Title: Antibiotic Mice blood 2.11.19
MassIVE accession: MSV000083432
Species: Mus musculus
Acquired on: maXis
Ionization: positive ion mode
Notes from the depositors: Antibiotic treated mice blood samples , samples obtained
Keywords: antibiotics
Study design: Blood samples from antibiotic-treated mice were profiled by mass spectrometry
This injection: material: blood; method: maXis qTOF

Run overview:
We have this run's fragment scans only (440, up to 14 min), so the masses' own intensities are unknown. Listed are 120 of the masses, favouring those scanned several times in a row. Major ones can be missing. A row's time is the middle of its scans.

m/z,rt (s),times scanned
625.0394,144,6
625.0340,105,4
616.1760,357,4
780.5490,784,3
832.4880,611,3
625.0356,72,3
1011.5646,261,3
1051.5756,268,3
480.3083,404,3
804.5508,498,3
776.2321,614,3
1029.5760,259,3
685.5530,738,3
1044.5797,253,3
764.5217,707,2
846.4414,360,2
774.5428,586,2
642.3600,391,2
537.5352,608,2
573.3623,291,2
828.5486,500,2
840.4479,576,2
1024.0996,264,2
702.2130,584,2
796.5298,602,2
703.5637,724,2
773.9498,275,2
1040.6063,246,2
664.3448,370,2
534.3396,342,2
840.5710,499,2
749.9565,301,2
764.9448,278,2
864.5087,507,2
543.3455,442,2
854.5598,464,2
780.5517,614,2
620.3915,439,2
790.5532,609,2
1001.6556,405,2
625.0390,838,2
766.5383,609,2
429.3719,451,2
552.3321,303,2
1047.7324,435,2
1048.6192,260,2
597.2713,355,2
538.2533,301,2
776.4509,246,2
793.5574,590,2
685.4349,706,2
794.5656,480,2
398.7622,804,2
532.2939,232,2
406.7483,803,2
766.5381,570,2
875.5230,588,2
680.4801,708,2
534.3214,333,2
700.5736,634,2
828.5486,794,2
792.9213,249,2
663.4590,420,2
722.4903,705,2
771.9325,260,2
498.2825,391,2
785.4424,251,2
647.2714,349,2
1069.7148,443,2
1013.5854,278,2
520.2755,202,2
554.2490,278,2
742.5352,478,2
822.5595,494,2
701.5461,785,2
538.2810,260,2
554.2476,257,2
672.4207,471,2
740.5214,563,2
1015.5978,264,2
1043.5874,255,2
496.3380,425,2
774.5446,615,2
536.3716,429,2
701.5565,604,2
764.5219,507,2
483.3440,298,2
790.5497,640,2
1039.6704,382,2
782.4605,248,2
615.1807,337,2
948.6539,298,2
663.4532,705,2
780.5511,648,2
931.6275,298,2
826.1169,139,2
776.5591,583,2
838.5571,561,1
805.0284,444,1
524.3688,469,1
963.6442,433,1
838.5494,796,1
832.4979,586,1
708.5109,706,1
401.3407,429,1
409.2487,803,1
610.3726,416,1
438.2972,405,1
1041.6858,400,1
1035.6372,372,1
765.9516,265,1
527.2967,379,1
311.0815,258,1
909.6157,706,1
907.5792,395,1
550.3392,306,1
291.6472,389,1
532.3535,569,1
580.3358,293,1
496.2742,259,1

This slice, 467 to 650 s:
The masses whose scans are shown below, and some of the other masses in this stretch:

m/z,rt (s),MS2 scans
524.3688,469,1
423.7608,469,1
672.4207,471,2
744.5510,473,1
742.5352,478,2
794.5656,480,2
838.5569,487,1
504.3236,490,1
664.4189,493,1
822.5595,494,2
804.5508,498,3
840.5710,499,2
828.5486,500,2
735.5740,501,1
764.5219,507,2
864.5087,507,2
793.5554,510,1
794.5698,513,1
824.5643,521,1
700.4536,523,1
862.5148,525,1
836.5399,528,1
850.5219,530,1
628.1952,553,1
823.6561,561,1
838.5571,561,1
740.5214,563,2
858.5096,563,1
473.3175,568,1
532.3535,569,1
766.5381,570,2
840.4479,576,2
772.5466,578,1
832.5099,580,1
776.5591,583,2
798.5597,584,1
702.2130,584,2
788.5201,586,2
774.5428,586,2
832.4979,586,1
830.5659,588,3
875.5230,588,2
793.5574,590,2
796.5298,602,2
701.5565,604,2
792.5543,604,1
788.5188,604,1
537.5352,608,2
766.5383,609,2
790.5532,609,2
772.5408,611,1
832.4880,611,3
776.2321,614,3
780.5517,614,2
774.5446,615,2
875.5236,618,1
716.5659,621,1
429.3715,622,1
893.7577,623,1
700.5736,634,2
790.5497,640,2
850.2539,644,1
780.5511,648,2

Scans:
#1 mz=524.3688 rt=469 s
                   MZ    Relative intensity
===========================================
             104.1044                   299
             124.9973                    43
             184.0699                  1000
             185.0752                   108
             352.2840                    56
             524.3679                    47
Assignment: The ion is C26H55NO7P+. A better scan would help confirm this.

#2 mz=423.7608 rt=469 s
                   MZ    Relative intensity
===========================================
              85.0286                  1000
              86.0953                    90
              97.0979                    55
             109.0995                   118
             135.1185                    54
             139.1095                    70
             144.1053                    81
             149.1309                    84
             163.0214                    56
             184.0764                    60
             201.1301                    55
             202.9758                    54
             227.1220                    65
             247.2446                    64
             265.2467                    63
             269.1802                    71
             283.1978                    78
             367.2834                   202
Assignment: Low-mass fragments fit 86.0953 C5H12N+, 85.0286 C4H5O2+.

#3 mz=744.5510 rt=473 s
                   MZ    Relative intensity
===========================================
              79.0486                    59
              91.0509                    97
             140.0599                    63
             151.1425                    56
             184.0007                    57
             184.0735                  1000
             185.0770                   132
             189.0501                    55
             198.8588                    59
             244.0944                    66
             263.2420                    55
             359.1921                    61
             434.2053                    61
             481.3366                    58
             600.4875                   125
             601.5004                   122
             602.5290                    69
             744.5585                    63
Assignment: Best ion formula, uncertain: C41H79NO8P+.
Fragment ions:
  744.5585: C41H79NO8P+ (precursor)
  189.0501: C4H14O6P+

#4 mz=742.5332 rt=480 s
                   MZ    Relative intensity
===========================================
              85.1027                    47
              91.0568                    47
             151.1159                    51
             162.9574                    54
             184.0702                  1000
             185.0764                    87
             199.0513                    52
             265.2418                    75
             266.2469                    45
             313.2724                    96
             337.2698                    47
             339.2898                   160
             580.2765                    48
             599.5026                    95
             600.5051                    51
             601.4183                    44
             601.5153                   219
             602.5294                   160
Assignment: Best ion formula, uncertain: C41H77NO8P+.

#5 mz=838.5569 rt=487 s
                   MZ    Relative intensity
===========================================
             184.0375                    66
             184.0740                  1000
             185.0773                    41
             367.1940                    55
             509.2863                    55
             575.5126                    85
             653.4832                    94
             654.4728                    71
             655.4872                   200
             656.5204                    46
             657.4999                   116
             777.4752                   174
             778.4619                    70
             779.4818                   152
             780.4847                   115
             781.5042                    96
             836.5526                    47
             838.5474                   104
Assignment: [M+H]+ of C46H80NO10P; a weak lead is CCC=CCC(O)C=CC=CCCCCCCCC(=O)OC(COC(=O)CCCCCCCCc1oc(CCCCC)c(C)c1C)COP(=O)([O-])OCC[N+](C)(C)C or something close to it.
Fragment ions:
  838.5474: C46H81NO10P+ (precursor)
  781.5042: C43H74O10P+ loss of C3H7N
  780.4847: C42H71NO10P+ loss of C4H10
  779.4818: C43H72O10P+ loss of C3H9N
  509.2863: C24H46O9P+

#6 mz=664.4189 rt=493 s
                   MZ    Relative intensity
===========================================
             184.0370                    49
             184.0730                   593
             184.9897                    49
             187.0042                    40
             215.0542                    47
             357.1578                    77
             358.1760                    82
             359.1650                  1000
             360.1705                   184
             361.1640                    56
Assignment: Best ion formula, uncertain: C33H63NO10P+.
Fragment ions:
  359.1650: C24H23O3+
  357.1578: C21H26O3P+
  215.0542: C9H11O6+
  184.0370: C4H11NO5P+

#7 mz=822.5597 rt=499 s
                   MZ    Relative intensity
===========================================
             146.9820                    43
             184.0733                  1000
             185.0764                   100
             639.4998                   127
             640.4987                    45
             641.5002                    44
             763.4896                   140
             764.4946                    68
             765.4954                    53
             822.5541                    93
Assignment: Tentatively the lipid PC 38:6;O (C46H80NO9P, [M+H]+).
Fragment ions:
  822.5541: C46H81NO9P+ (precursor)
  763.4896: C43H72O9P+ loss of C3H9N

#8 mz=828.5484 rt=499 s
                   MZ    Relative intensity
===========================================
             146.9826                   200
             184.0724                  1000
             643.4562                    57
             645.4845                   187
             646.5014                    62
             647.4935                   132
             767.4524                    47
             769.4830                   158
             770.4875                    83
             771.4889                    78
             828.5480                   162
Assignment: Best ion formula, uncertain: C46H80NNaO8P+. Likely class: Glycerophospholipids.
Fragment ions:
  828.5480: C46H80NNaO8P+ (precursor)
  771.4889: C43H73NaO8P+ loss of C3H7N

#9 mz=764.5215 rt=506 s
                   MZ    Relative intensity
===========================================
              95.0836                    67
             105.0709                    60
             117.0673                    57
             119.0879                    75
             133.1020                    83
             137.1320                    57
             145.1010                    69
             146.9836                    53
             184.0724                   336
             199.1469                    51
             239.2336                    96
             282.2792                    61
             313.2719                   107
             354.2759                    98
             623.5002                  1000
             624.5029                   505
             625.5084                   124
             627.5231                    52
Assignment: The ion is C43H75NO8P+.

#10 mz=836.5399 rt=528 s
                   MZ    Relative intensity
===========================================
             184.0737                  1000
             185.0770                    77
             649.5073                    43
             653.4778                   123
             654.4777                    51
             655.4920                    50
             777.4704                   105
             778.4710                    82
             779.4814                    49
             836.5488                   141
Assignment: [M+H]+ of C46H78NO10P; a weak lead is CCCc1oc(CCCCCCCCC(=O)OCC(COP(=O)([O-])OCC[N+](C)(C)C)OC(=O)CCCC=CCC=CCC=CCC=CCCCCCO)c(C)c1C or something close to it. Likely class: Glycerophospholipids.
Fragment ions:
  836.5488: C46H79NO10P+ (precursor)
  779.4814: C43H72O10P+ loss of C3H7N
  777.4704: C43H70O10P+ loss of C3H9N

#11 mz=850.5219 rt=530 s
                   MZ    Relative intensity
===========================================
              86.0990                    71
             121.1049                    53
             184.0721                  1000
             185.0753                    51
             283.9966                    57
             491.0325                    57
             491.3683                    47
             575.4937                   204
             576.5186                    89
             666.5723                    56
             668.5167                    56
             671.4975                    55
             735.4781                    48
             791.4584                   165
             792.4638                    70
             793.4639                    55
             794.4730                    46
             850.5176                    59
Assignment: Best ion formula, uncertain: C46H77NO11P+.
Fragment ions:
  850.5176: C46H77NO11P+ (precursor)
  576.5186: C33H70NO6+
  491.3683: C30H51O5+
  283.9966: C10H7NO7P+

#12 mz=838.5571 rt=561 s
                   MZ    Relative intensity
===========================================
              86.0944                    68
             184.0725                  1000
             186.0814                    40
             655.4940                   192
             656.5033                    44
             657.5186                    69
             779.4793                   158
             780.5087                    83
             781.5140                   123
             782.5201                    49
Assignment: Best ion formula, uncertain: C46H81NO10P+. Likely class: Glycerophospholipids.
Fragment ions:
  780.5087: C43H75NO9P+ loss of C3H6O
  779.4793: C43H72O10P+ loss of C3H9N

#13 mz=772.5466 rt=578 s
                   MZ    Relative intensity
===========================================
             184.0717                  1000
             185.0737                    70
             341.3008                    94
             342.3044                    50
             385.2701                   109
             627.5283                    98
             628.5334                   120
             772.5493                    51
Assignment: Tentatively the lipid PC 34:3;O (C42H78NO9P, [M+H]+).

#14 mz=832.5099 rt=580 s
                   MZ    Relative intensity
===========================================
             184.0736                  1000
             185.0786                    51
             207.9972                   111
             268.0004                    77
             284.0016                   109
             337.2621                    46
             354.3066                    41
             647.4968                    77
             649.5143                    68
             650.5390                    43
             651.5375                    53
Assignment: Ion C46H75NO10P+, likely [M+H]+ of C46H74NO10P; structure open.
Fragment ions:
  651.5375: C43H71O4+ loss of C3H4NO6P
  268.0004: C10H7NO6P+

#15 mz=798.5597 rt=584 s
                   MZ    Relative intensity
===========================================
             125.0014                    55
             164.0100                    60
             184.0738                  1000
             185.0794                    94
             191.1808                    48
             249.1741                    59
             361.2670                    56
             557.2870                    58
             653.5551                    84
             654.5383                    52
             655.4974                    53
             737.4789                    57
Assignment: Ion C44H81NO9P+, likely [M+H]+ of C44H80NO9P; structure open. Likely class: Glycerophospholipids.
Fragment ions:
  557.2870: C28H46O9P+
  164.0100: C4H7NO4P+

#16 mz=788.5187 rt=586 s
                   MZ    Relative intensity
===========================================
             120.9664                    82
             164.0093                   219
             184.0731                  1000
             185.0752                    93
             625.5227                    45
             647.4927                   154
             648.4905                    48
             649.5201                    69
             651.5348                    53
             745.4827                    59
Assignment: Best ion formula, uncertain: C43H76NNaO8P+. Likely class: Glycerophospholipids.
Fragment ions:
  651.5348: C41H72NaO4+ loss of C2H4NO4P

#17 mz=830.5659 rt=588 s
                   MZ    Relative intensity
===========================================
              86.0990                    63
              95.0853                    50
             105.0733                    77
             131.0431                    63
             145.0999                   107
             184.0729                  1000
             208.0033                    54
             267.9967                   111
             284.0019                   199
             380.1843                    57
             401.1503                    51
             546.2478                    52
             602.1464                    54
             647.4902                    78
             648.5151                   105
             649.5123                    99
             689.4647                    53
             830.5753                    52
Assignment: PC 40:8, C48H80NO8P, [M+H]+; phosphatidylcholine by its class-specific fragments.
Fragment ions:
  830.5753: C48H81NO8P+ (precursor)
  145.0999: C11H13+
  95.0853: C7H11+

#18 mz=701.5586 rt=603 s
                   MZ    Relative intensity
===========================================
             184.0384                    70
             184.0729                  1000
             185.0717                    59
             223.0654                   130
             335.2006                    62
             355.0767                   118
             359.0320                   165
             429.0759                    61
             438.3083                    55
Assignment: Lipid: SM 34:2;O2 (C39H77N2O6P, [M+H]+).
Fragment ions:
  335.2006: C23H27O2+
  184.0384: C11H6NO2+

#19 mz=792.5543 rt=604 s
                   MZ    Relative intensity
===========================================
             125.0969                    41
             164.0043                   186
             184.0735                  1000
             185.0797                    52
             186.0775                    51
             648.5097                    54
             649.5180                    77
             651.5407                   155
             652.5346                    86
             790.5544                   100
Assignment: Best ion formula, uncertain: C43H80NNaO8P+. This spectrum alone may not be enough to confirm it.
Fragment ions:
  652.5346: C37H76NNaO4P+ loss of C6H4O4
  125.0969: C8H13O+

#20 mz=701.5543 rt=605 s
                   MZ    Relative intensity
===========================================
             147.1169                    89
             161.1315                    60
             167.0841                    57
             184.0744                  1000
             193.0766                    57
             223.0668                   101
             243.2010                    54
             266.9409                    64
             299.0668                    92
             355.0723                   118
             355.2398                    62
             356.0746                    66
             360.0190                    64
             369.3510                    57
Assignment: Ion C39H78N2O6P+, likely [M+H]+ of C39H77N2O6P; structure open. A better scan would help confirm this.
Fragment ions:
  369.3510: C27H45+
  161.1315: C12H17+
  147.1169: C11H15+

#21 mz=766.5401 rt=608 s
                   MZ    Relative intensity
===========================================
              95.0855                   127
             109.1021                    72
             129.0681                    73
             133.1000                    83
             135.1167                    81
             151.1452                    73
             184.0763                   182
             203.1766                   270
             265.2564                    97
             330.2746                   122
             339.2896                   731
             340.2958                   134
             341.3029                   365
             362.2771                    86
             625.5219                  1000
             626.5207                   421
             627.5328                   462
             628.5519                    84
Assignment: The ion is C43H77NO8P+. Likely class: Glycerophospholipids.
Fragment ions:
  627.5328: C41H71O4+ loss of C2H6NO4P
  626.5207: C37H73NO4P+ loss of C6H4O4
  625.5219: C41H69O4+ loss of C2H8NO4P
  341.3029: C21H41O3+
  339.2896: C21H39O3+
  135.1167: C10H15+
  133.1000: C10H13+
  129.0681: C10H9+
  109.1021: C8H13+
  95.0855: C7H11+

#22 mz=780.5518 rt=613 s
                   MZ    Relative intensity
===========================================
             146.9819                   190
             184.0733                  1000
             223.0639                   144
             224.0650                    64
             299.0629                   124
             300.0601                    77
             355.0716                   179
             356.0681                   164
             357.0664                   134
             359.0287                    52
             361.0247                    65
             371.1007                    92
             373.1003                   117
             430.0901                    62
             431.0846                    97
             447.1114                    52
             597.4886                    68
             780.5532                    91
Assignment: Ion C44H79NO8P+, likely [M+H]+ of C44H78NO8P; structure open. Likely class: Glycerophospholipids.
Fragment ions:
  780.5532: C44H79NO8P+ (precursor)
  371.1007: C20H20O5P+
  300.0601: C12H15NO6P+

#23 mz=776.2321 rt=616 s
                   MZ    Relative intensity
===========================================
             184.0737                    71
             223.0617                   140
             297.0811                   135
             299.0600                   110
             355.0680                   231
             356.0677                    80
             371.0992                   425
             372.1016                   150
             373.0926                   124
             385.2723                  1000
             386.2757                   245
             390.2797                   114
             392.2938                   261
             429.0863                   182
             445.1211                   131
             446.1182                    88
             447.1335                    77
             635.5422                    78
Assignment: Reads as siloxane background ion. A better scan would help confirm this.

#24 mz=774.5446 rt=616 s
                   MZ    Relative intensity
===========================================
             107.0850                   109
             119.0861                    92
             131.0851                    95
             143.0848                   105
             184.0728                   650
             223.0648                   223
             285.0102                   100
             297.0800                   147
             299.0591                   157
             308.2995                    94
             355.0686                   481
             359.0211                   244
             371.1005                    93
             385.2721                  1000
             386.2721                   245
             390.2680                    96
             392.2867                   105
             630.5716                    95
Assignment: The ion is C45H77NO7P+. Likely class: Glycerophospholipids.
Fragment ions:
  143.0848: C11H11+
  131.0851: C10H11+
  119.0861: C9H11+
  107.0850: C8H11+

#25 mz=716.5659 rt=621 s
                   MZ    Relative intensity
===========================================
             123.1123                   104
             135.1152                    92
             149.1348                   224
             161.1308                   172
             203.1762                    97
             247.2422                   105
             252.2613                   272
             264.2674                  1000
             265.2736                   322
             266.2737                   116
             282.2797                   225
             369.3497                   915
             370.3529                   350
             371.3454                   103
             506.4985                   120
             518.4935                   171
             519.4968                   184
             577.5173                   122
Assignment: Best ion formula, uncertain: C40H78NO9+.
Fragment ions:
  577.5173: C37H69O4+ loss of C3H9NO5
  518.4935: C34H64NO2+ loss of C6H14O7
  369.3497: C27H45+
  282.2797: C18H36NO+
  264.2674: C18H34N+
  247.2422: C18H31+
  161.1308: C12H17+
  135.1152: C10H15+

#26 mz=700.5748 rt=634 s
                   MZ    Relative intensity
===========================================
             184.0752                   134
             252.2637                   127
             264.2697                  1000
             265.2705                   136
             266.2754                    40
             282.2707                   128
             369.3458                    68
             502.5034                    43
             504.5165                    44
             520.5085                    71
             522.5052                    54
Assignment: HexCer 18:1;O2/16:0, C40H77NO8, [M+H]+; hexosylceramide by its class-specific fragments.
Fragment ions:
  522.5052: C37H64N+
  520.5085: C34H66NO2+ loss of C6H12O6
  504.5165: C34H66NO+ loss of C6H12O7
  264.2697: C18H34N+

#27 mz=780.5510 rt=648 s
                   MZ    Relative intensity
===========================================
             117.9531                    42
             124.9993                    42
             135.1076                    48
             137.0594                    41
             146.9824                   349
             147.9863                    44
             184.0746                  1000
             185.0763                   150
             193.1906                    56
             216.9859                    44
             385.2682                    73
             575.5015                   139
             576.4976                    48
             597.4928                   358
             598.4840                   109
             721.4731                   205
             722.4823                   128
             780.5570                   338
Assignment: Best ion formula, uncertain: C42H80NNaO8P+. Likely class: Glycerophospholipids.
Fragment ions:
  780.5570: C42H80NNaO8P+ (precursor)
  721.4731: C39H71NaO8P+ loss of C3H9N
  216.9859: C5H7NaO6P+
  137.0594: C8H9O2+

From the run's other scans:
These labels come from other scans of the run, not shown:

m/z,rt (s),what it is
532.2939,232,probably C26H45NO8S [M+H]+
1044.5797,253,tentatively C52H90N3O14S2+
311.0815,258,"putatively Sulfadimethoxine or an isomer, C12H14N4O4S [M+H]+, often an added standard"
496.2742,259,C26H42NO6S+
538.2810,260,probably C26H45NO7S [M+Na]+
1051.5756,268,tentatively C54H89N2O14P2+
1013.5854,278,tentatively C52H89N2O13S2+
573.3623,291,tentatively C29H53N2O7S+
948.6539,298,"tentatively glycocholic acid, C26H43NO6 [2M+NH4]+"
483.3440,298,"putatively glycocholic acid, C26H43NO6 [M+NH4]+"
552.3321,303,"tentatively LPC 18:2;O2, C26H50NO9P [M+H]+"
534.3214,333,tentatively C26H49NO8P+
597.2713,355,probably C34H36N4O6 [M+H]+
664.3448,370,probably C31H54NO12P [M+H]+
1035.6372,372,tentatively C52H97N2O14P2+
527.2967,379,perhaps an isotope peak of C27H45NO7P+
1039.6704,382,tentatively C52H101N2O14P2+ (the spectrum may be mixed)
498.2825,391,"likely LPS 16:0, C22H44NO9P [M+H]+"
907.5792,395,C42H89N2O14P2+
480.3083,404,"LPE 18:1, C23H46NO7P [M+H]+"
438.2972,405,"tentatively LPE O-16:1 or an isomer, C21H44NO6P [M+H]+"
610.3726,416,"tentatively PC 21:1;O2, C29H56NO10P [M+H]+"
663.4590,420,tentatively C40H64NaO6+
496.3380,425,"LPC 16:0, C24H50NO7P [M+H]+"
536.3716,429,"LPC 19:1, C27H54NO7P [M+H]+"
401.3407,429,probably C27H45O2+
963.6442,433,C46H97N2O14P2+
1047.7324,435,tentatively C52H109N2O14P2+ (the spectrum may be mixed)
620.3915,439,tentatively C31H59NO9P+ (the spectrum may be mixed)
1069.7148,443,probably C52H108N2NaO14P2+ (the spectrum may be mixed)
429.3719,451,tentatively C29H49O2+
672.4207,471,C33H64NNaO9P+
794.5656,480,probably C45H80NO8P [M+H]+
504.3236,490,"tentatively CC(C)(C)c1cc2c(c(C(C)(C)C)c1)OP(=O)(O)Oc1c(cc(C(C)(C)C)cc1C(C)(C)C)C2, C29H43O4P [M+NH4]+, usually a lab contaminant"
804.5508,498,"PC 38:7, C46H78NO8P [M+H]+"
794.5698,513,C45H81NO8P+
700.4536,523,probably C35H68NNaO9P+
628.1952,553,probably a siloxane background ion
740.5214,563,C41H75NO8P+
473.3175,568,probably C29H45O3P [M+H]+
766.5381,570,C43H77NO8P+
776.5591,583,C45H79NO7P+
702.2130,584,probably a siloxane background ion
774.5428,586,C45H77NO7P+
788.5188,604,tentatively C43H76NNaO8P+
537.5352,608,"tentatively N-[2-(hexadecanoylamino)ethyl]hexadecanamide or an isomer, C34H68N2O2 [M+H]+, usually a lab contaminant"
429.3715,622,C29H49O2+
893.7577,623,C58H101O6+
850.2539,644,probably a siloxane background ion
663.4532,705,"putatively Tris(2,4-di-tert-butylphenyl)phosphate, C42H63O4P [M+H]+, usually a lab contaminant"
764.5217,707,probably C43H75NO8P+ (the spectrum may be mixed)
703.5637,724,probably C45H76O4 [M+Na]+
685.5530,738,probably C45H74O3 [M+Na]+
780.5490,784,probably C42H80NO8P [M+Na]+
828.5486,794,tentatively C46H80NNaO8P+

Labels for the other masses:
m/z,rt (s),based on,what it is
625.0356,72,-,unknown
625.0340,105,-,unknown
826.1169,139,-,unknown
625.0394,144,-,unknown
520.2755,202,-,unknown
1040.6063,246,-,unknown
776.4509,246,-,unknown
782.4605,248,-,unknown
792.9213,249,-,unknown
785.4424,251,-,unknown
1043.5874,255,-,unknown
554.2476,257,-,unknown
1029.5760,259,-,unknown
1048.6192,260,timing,probably [2M+NH4]+ of the molecule that gives 538.2810 (C26H45NO7S)
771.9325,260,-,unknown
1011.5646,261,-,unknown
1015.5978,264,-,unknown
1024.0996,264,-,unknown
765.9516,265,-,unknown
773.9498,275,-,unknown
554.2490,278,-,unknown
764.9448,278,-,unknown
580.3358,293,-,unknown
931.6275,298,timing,probably [2M+H]+ of the molecule that gives 483.3440 (putatively glycocholic acid)
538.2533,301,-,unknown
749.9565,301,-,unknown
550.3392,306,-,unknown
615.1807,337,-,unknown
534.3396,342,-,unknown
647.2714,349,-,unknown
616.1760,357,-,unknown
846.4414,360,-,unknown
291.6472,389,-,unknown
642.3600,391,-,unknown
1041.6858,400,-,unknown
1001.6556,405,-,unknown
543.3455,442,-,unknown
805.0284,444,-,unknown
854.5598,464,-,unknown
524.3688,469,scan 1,probably C26H55NO7P+
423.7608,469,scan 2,unknown
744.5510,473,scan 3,tentatively C41H79NO8P+
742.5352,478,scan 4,tentatively C41H77NO8P+
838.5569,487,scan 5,"tentatively CCC=CCC(O)C=CC=CCCCCCCCC(=O)OC(COC(=O)CCCCCCCCc1oc(CCCCC)c(C)c1C)COP(=O)([O-])OCC[N+](C)(C)C or an isomer, C46H80NO10P [M+H]+"
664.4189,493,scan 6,tentatively C33H63NO10P+
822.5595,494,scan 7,"tentatively PC 38:6;O, C46H80NO9P [M+H]+"
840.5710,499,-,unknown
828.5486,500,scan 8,tentatively C46H80NNaO8P+
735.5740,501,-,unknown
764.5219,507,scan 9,probably C43H75NO8P+
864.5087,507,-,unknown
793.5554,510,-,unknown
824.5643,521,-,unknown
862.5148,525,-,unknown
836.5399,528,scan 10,"tentatively CCCc1oc(CCCCCCCCC(=O)OCC(COP(=O)([O-])OCC[N+](C)(C)C)OC(=O)CCCC=CCC=CCC=CCC=CCCCCCO)c(C)c1C or an isomer, C46H78NO10P [M+H]+"
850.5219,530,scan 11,tentatively C46H77NO11P+
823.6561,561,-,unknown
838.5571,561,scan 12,tentatively C46H81NO10P+
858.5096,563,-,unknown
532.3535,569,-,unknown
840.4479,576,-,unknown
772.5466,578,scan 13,"tentatively PC 34:3;O, C42H78NO9P [M+H]+"
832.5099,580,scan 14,probably C46H74NO10P [M+H]+
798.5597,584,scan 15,probably C44H80NO9P [M+H]+
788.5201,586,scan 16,tentatively C43H76NNaO8P+
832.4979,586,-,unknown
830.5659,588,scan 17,"PC 40:8, C48H80NO8P [M+H]+"
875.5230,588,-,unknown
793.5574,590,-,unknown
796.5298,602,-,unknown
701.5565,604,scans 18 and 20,"SM 34:2;O2, C39H77N2O6P [M+H]+"
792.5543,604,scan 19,tentatively C43H80NNaO8P+
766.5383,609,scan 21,C43H77NO8P+
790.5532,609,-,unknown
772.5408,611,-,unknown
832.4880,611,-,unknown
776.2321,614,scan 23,probably a siloxane background ion
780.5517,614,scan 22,probably C44H78NO8P [M+H]+
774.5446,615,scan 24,C45H77NO7P+
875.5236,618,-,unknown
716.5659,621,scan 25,tentatively C40H78NO9+
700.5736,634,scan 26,"HexCer 18:1;O2/16:0, C40H77NO8 [M+H]+"
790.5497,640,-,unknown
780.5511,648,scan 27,tentatively C42H80NNaO8P+
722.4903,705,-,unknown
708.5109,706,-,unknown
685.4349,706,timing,"probably [M+Na]+ of the molecule that gives 663.4532 (putatively Tris(2,4-di-tert-butylphenyl)phosphate), usually a lab contaminant"
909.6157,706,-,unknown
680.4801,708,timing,"probably [M+NH4]+ of the molecule that gives 663.4532 (putatively Tris(2,4-di-tert-butylphenyl)phosphate), usually a lab contaminant"
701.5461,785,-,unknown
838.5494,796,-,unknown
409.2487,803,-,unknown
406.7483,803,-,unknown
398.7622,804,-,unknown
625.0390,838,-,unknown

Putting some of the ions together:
- At 260 s, 2 masses probably come from one molecule, C26H45NO7S: 538.2810 [M+Na]+ and 1048.6192 [2M+NH4]+.
- At 298 s, 2 masses probably come from one molecule, putatively glycocholic acid (C26H43NO6): 483.3440 [M+NH4]+ and 931.6275 [2M+H]+.
- At 705 s, 3 masses probably come from one molecule, putatively Tris(2,4-di-tert-butylphenyl)phosphate (C42H63O4P), usually a lab contaminant: 663.4532 [M+H]+, 685.4349 [M+Na]+ and 680.4801 [M+NH4]+.